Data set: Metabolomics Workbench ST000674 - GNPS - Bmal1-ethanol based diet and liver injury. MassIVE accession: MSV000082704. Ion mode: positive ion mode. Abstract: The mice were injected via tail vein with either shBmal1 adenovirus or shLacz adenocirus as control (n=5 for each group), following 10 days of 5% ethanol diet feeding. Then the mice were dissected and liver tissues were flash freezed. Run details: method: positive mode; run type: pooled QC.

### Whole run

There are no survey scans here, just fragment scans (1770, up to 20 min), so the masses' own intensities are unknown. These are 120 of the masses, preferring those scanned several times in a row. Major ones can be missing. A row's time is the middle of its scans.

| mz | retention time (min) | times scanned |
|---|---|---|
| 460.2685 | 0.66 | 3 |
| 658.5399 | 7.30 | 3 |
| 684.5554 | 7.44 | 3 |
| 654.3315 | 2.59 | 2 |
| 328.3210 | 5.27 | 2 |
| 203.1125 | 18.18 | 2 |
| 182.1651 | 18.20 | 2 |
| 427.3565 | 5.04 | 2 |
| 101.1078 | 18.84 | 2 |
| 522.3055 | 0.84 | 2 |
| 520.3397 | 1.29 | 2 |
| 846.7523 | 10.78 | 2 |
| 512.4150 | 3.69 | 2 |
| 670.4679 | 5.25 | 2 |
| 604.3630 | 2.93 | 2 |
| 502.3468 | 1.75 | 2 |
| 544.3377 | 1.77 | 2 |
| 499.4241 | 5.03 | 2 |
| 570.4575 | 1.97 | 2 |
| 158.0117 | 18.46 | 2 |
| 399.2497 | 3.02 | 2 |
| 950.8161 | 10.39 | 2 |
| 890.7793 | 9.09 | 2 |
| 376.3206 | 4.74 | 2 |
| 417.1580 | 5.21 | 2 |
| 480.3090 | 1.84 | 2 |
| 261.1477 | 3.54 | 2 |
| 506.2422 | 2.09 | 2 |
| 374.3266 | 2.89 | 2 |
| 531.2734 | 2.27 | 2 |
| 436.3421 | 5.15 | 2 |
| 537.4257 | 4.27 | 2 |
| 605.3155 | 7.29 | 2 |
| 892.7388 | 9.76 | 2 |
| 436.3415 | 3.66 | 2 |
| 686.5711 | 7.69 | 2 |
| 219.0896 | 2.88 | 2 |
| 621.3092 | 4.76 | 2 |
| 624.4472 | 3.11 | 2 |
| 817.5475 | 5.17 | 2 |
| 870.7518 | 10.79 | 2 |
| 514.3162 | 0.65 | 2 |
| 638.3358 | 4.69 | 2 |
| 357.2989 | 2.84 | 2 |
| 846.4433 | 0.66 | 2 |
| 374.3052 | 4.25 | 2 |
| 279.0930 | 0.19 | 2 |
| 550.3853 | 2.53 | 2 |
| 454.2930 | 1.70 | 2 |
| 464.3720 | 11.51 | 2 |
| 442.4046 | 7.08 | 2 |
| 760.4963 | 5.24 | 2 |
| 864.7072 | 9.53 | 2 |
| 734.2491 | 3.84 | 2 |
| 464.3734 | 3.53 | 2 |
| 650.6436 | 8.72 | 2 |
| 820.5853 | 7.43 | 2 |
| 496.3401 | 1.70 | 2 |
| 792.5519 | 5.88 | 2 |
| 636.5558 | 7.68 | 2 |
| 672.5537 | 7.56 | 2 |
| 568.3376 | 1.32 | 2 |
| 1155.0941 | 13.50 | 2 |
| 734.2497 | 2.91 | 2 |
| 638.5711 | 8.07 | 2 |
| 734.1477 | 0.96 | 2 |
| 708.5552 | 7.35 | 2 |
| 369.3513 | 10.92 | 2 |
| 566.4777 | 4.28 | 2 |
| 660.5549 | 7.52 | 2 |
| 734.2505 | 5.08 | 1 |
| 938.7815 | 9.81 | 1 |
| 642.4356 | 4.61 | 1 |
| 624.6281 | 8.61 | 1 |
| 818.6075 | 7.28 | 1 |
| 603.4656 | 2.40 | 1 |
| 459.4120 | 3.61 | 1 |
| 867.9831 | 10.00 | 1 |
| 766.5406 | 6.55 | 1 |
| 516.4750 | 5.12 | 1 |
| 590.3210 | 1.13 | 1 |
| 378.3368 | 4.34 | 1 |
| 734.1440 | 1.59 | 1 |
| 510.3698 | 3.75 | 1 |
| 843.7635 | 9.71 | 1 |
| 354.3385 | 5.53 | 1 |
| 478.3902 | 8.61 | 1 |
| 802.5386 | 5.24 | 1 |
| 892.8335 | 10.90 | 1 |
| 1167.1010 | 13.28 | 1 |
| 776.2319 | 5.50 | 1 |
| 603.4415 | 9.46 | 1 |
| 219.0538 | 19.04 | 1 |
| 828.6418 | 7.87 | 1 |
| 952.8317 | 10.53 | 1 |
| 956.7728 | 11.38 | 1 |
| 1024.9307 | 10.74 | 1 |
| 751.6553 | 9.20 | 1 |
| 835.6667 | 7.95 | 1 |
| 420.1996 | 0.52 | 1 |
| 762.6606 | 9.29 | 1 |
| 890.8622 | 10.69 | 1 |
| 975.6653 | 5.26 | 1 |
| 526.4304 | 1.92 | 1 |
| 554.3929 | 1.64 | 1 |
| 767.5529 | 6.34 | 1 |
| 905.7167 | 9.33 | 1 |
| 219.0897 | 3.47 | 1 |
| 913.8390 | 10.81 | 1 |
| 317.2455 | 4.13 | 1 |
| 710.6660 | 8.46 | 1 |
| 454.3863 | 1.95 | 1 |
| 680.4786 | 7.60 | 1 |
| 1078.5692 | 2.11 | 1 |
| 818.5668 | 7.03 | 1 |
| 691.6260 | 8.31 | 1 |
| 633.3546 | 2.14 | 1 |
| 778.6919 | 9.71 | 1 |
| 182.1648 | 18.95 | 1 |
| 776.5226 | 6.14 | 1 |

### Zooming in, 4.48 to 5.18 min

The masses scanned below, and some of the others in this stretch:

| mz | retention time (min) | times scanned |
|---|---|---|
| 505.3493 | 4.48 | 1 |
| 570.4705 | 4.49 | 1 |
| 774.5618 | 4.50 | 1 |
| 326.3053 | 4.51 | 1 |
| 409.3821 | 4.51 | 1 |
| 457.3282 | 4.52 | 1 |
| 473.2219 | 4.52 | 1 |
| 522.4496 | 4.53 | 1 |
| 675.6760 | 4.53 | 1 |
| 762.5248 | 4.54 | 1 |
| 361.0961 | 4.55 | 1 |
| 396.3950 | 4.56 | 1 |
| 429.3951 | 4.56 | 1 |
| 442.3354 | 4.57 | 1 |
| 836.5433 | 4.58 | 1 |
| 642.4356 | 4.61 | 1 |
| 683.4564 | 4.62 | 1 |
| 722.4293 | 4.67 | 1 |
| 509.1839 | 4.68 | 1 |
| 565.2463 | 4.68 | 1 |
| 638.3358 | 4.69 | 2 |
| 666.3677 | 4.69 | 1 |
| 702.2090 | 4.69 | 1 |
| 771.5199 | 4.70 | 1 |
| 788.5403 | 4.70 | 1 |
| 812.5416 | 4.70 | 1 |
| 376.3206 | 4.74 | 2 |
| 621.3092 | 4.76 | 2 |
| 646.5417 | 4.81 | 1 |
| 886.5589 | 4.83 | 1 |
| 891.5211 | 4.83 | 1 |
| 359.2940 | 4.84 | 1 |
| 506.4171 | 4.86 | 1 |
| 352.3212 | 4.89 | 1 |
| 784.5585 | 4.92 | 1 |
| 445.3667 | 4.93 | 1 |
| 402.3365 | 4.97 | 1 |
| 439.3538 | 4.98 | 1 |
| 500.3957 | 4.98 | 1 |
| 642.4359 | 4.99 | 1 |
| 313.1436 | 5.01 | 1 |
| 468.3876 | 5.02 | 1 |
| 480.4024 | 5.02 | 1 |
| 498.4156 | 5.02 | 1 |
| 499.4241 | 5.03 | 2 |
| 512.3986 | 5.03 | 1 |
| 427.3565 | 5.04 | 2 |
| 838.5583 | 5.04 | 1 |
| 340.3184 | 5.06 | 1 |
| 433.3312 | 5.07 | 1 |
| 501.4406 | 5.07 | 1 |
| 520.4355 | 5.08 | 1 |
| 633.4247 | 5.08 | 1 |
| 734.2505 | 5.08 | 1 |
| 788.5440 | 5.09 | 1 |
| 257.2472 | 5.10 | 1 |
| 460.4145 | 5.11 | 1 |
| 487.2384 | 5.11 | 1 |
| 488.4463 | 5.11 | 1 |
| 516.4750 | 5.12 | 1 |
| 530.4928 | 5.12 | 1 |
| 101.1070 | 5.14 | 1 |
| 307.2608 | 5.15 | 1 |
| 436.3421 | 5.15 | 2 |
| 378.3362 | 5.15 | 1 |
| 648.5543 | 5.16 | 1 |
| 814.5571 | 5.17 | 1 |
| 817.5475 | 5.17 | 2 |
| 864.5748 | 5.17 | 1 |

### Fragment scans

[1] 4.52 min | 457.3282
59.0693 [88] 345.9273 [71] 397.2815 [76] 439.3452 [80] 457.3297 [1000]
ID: Ion formula probably C27H46NaO4+. Another ion of the same compound would help confirm this.

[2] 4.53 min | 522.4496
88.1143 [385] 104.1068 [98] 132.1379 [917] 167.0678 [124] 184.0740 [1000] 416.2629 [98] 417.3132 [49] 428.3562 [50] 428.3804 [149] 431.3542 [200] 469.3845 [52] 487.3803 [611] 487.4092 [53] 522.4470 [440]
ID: Fragments with one fitting formula: 132.1379 C7H18NO+, 104.1068 C5H14NO+. No confident formula. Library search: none.

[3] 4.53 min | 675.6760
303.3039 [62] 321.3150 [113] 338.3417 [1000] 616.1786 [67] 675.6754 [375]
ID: Ion formula C44H87N2O2+; adduct and structure open. Likely class: Fatty Acyls.
Peak formulas, by exact mass:
- 303.3039 = C22H39+
- 321.3150 = C22H41O+
- 338.3417 = C22H44NO+
- 675.6754 = precursor

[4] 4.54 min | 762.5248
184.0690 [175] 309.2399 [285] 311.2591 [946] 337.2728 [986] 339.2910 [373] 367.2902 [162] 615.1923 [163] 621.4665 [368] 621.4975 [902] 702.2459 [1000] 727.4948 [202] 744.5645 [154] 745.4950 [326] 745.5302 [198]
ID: Ion formula probably C40H77NO10P+. Likely class: Glycerophospholipids.
Peak formulas, by exact mass:
- 311.2591 = C19H35O3+
- 337.2728 = C21H37O3+
- 339.2910 = C21H39O3+
- 621.4665 = C37H66O5P+
- 727.4948 = C40H72O9P+
- 745.5302 = C40H76NO9P+•

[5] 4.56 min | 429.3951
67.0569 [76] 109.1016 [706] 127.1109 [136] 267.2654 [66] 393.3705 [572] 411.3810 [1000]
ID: Ion C26H53O4+, likely [M+H]+ of C26H52O4; structure open. Likely class: Fatty Acyls.
Peak formulas, by exact mass:
- 109.1016 = C8H13+
- 127.1109 = C8H15O+
- 393.3705 = C26H49O2+
- 411.3810 = C26H51O3+

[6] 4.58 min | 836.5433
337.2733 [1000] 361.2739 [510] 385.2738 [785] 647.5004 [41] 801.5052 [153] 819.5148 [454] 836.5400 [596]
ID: Ion C46H79NO10P+, likely [M+NH4]+ of C46H75O10P; structure open. Likely class: Glycerophospholipids.
Peak formulas, by exact mass:
- 337.2733 = C21H37O3+
- 361.2739 = C23H37O3+
- 801.5052 = C46H74O9P+
- 819.5148 = C46H76O10P+
- 836.5400 = precursor

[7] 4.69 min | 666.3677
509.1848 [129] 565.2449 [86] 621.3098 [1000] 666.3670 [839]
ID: Mass differences fit C2H7N to 621.3098. Tentative formulas, best first: C35H58NO7P2+ 0.13. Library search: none.

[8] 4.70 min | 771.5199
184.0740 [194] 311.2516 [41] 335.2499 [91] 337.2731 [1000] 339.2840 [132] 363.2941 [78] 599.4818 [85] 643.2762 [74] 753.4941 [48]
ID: Ion C42H76O10P+, likely [M+H]+ of C42H75O10P; structure open. Likely class: Glycerophospholipids.
Peak formulas, by exact mass:
- 337.2731 = C21H37O3+
- 599.4818 = C35H68O5P+

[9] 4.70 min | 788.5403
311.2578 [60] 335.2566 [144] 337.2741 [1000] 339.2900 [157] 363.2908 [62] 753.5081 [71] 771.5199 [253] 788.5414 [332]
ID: Appears at about the same time as scan 8, and together they fit one molecule, C42H75O10P, as [M+H]+ there and [M+NH4]+ here. The ion is then C42H79NO10P+.
Peak formulas, by exact mass:
- 311.2578 = C19H35O3+
- 335.2566 = C21H35O3+
- 337.2741 = C21H37O3+
- 339.2900 = C21H39O3+
- 363.2908 = C23H39O3+
- 753.5081 = C42H74O9P+
- 771.5199 = C42H76O10P+
- 788.5414 = precursor

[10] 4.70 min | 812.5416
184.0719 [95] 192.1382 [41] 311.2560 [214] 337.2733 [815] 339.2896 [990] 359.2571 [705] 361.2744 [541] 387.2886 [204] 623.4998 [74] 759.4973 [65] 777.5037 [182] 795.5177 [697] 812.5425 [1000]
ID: Ion formula probably C44H79NO10P+.
Peak formulas, by exact mass:
- 192.1382 = C12H18NO+
- 337.2733 = C21H37O3+
- 339.2896 = C21H39O3+
- 359.2571 = C23H35O3+
- 361.2744 = C23H37O3+
- 387.2886 = C25H39O3+
- 759.4973 = C44H72O8P+
- 777.5037 = C44H74O9P+
- 795.5177 = C44H76O10P+
- 812.5425 = precursor

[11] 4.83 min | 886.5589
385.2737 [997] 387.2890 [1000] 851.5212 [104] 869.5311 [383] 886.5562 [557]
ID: Ion C50H81NO10P+, likely [M+NH4]+ of C50H77O10P; structure open. Likely class: Glycerophospholipids.
Peak formulas, by exact mass:
- 387.2890 = C25H39O3+
- 851.5212 = C50H76O9P+
- 869.5311 = C50H78O10P+
- 886.5562 = precursor

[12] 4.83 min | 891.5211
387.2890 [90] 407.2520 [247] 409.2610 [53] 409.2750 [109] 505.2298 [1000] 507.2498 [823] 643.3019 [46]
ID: Elutes with scan 11, and together they fit one molecule, C50H77O10P, as [M+NH4]+ there and [M+Na]+ here. So this ion is probably C50H77NaO10P+.
Peak formulas, by exact mass:
- 409.2750 = C27H37O3+
- 505.2298 = C25H39NaO7P+

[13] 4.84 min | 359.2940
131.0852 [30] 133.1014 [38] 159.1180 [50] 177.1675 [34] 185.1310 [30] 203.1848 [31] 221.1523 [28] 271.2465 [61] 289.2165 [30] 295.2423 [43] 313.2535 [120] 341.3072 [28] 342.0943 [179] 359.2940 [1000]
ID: Ion formula probably C24H39O2+.

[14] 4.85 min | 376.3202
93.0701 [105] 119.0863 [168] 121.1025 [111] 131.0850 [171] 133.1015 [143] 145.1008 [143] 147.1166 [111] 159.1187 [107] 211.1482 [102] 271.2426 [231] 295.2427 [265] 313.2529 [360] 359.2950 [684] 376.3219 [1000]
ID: The ion is best explained as C24H42NO2+.
Peak formulas, by exact mass:
- 93.0701 = C7H9+
- 119.0863 = C9H11+
- 131.0850 = C10H11+
- 133.1015 = C10H13+
- 145.1008 = C11H13+
- 147.1166 = C11H15+
- 271.2426 = C20H31+
- 295.2427 = C22H31+
- 313.2529 = C22H33O+
- 359.2950 = C24H39O2+
- 376.3219 = precursor

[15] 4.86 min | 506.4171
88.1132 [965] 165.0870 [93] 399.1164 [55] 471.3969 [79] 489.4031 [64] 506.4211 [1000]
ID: Fragments with one fitting formula: 88.1132 C5H14N+. Tentative formulas, best first: C31H56NO4+ 0.09. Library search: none.

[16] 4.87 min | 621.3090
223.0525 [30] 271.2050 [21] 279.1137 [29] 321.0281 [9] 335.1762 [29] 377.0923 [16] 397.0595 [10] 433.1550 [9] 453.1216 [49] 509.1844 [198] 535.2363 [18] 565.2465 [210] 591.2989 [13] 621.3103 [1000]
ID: Ion C33H51O7P2+, likely [M+H]+ of C33H50O7P2; structure open. Likely class: Benzene and substituted derivatives.
Peak formulas, by exact mass:
- 223.0525 = C11H12O3P+
- 271.2050 = C19H27O+
- 321.0281 = C11H15O7P2+
- 377.0923 = C15H23O7P2+
- 397.0595 = C17H19O7P2+
- 433.1550 = C19H31O7P2+
- 453.1216 = C21H27O7P2+
- 509.1844 = C25H35O7P2+
- 535.2363 = C28H41O6P2+
- 565.2465 = C29H43O7P2+
- 591.2989 = C32H49O6P2+
- 621.3103 = precursor

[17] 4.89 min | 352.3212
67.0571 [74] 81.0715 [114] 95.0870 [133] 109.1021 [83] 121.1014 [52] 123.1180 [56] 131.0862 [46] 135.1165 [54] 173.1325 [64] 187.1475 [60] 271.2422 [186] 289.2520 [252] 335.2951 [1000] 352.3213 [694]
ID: Tentatively the lipid FA 20:3 ethyl ester (C22H38O2, [M+NH4]+).
Peak formulas, by exact mass:
- 109.1021 = C8H13+
- 121.1014 = C9H13+
- 123.1180 = C9H15+
- 131.0862 = C10H11+
- 135.1165 = C10H15+
- 173.1325 = C13H17+
- 187.1475 = C14H19+
- 271.2422 = C20H31+
- 289.2520 = C20H33O+
- 335.2951 = C22H39O2+
- 352.3213 = precursor

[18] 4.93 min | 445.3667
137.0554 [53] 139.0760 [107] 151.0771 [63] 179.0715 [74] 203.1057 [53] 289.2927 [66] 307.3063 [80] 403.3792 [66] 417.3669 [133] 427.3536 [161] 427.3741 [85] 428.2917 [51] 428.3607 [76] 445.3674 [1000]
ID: Ion formula C29H49O3+; adduct and structure open. A better scan would help confirm this.

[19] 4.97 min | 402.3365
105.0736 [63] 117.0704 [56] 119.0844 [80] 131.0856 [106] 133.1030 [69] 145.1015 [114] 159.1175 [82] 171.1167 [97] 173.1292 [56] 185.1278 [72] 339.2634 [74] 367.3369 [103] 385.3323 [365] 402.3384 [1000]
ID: Ion formula probably C26H44NO2+.
Peak formulas, by exact mass:
- 117.0704 = C9H9+
- 131.0856 = C10H11+
- 145.1015 = C11H13+
- 159.1175 = C12H15+
- 171.1167 = C13H15+
- 385.3323 = C26H43NO+•
- 402.3384 = precursor

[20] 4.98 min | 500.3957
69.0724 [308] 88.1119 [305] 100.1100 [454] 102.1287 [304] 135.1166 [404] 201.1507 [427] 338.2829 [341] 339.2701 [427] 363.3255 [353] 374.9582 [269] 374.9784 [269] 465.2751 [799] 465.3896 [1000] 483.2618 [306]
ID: Fragments with one fitting formula: 135.1166 C10H15+, 102.1287 C6H16N+, 88.1119 C5H14N+. No confident formula. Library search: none.

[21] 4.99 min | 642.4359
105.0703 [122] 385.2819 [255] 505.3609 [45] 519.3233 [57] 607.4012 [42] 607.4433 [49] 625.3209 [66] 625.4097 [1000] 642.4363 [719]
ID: Ion formula probably C38H60NO7+.
Peak formulas, by exact mass:
- 105.0703 = C8H9+
- 607.4012 = C38H55O6+
- 625.4097 = C38H57O7+
- 642.4363 = precursor

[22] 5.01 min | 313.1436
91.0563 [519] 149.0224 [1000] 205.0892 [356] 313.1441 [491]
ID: Likely Benzyl butyl phthalate, CCCCOC(=O)c1ccccc1C(=O)OCc1ccccc1 or a close isomer (C19H20O4, [M+H]+). A better scan would help confirm this.
Peak formulas, by exact mass:
- 149.0224 = C8H5O3+
- 313.1441 = precursor

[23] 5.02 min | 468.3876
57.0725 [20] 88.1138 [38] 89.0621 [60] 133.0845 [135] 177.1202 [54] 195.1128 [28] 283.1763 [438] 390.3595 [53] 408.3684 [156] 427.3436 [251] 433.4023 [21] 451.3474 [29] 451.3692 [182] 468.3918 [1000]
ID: Ion formula C24H54NO7+; adduct and structure open. A better scan would help confirm this.

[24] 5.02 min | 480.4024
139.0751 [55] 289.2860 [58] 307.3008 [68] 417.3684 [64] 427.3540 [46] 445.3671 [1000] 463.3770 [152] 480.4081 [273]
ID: Ion C29H54NO4+, likely [M+NH4]+ of C29H50O4; structure open.
Chance of each structure for C29H50O4 [M+NH4]+:
- Alpha-Tocospiro A, CC(=O)C1(O)C(C)=C(C)C(=O)C12CCC(C)(CCCC(C)CCCC(C)CCCC(C)C)O2 (0.19)
- CC1=C(C)C(=O)C2(CCC(C)(O)CCCC(C)CCCC(C)CCCC(C)C)OC2(C)C1=O (0.12)
- CC(=O)C12OC(C)(CCCC(C)CCCC(C)CCCC(C)C)CCC1(O)C(=O)C(C)=C2C (0.07)
- none of these (0.62)
Peak formulas, by exact mass:
- 139.0751 = C8H11O2+
- 307.3008 = C21H39O+
- 445.3671 = C29H49O3+
- 463.3770 = C29H51O4+
- 480.4081 = precursor

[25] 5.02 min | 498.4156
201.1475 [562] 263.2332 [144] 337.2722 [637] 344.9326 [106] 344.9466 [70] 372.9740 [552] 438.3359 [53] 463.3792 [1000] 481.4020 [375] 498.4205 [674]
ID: Fragments are those of a diacylglycerol. Mass fits DG 8:0_18:2, C29H52O5, as [M+NH4]+.
Peak formulas, by exact mass:
- 201.1475 = C11H21O3+
- 337.2722 = C21H37O3+
- 463.3792 = C29H51O4+
- 498.4205 = precursor

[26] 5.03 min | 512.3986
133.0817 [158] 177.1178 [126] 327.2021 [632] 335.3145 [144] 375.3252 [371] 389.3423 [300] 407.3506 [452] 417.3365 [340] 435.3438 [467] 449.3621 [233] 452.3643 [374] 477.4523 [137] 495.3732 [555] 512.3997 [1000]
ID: Mass differences fit NH3 to 495.3732. No confident formula. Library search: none.

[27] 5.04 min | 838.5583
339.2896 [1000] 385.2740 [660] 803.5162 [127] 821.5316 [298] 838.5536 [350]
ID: Ion formula probably C46H81NO10P+.
Peak formulas, by exact mass:
- 339.2896 = C21H39O3+
- 821.5316 = C46H78O10P+
- 838.5536 = precursor

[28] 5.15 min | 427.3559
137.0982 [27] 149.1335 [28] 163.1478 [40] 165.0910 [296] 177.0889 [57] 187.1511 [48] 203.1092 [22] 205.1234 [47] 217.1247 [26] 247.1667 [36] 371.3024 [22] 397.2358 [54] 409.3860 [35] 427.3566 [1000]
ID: Ion C29H47O2+, likely [M+H]+ of C29H46O2; structure open. Likely class: Prenol lipids.
Peak formulas, by exact mass:
- 149.1335 = C11H17+
- 163.1478 = C12H19+
- 165.0910 = C10H13O2+
- 205.1234 = C13H17O2+
- 427.3566 = precursor

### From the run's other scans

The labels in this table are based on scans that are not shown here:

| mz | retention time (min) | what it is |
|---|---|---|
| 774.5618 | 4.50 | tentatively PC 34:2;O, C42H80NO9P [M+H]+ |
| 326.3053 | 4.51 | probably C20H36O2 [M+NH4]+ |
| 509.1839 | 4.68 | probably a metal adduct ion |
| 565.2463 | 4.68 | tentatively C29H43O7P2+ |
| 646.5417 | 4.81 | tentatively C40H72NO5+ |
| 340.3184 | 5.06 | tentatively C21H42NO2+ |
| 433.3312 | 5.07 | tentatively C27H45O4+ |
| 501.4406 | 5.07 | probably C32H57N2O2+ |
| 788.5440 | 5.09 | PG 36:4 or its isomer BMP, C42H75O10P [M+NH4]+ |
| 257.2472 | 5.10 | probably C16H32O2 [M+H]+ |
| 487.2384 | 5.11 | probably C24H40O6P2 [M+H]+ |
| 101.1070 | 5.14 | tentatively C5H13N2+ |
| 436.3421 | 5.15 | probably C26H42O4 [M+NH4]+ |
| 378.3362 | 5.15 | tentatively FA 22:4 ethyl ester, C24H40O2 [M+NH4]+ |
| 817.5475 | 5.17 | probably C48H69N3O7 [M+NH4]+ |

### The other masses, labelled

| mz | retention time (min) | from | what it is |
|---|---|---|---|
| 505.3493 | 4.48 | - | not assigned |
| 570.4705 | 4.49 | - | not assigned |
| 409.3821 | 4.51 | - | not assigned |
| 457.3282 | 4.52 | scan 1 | tentatively C27H46NaO4+ |
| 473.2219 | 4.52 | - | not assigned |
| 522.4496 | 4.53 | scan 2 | not assigned |
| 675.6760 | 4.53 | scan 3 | C44H87N2O2+ |
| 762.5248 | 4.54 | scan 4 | tentatively C40H77NO10P+ |
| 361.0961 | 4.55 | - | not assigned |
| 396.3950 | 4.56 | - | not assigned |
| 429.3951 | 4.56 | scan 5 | probably C26H52O4 [M+H]+ |
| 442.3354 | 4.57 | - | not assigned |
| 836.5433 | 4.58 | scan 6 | probably C46H75O10P [M+NH4]+ |
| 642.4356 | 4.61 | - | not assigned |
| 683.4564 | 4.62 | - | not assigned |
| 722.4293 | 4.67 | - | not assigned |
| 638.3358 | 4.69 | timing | probably [M+NH4]+ of the molecule that gives 621.3092 (C33H50O7P2) |
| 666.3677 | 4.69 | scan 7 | not assigned |
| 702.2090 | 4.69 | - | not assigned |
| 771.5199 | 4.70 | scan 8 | probably C42H75O10P [M+H]+ |
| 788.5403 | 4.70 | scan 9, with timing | probably [M+NH4]+ of the molecule that gives 771.5199 (C42H75O10P) |
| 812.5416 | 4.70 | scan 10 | tentatively C44H79NO10P+ |
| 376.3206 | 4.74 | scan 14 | C24H42NO2+ |
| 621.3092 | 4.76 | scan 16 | probably C33H50O7P2 [M+H]+ |
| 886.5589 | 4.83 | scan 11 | probably C50H77O10P [M+NH4]+ |
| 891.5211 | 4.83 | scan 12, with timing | probably [M+Na]+ of the molecule that gives 886.5589 (C50H77O10P) |
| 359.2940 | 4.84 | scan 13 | tentatively C24H39O2+ |
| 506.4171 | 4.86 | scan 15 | not assigned |
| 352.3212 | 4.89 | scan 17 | tentatively FA 20:3 ethyl ester, C22H38O2 [M+NH4]+ |
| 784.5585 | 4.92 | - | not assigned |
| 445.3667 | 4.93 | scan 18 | probably C29H49O3+ |
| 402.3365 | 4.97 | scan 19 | tentatively C26H44NO2+ |
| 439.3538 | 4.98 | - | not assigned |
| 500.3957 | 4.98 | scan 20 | not assigned |
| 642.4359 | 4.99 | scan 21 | tentatively C38H60NO7+ |
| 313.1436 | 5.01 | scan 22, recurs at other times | likely Benzyl butyl phthalate or an isomer, C19H20O4 [M+H]+, usually a lab contaminant (perhaps background, or a peak's tail) |
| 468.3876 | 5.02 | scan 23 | probably C24H54NO7+ |
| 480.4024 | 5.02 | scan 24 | probably C29H50O4 [M+NH4]+ |
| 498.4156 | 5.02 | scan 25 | DG 8:0_18:2, C29H52O5 [M+NH4]+ |
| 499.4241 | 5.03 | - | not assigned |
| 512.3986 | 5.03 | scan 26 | not assigned |
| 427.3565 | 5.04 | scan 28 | probably C29H46O2 [M+H]+ |
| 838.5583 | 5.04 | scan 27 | tentatively C46H81NO10P+ |
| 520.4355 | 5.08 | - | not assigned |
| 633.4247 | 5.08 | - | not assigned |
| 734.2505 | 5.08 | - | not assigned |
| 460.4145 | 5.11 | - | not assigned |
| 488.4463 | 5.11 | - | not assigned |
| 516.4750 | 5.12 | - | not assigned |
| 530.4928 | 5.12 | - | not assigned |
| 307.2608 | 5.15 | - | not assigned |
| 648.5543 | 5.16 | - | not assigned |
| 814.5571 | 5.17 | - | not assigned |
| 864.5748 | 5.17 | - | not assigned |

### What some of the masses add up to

- At 4.70 min, 2 masses probably come from one molecule, C42H75O10P: 771.5199 [M+H]+ and 788.5403 [M+NH4]+.
- At 4.76 min, 2 masses probably come from one molecule, C33H50O7P2: 621.3092 [M+H]+ and 638.3358 [M+NH4]+.
- At 4.83 min, 2 masses probably come from one molecule, C50H77O10P: 886.5589 [M+NH4]+ and 891.5211 [M+Na]+.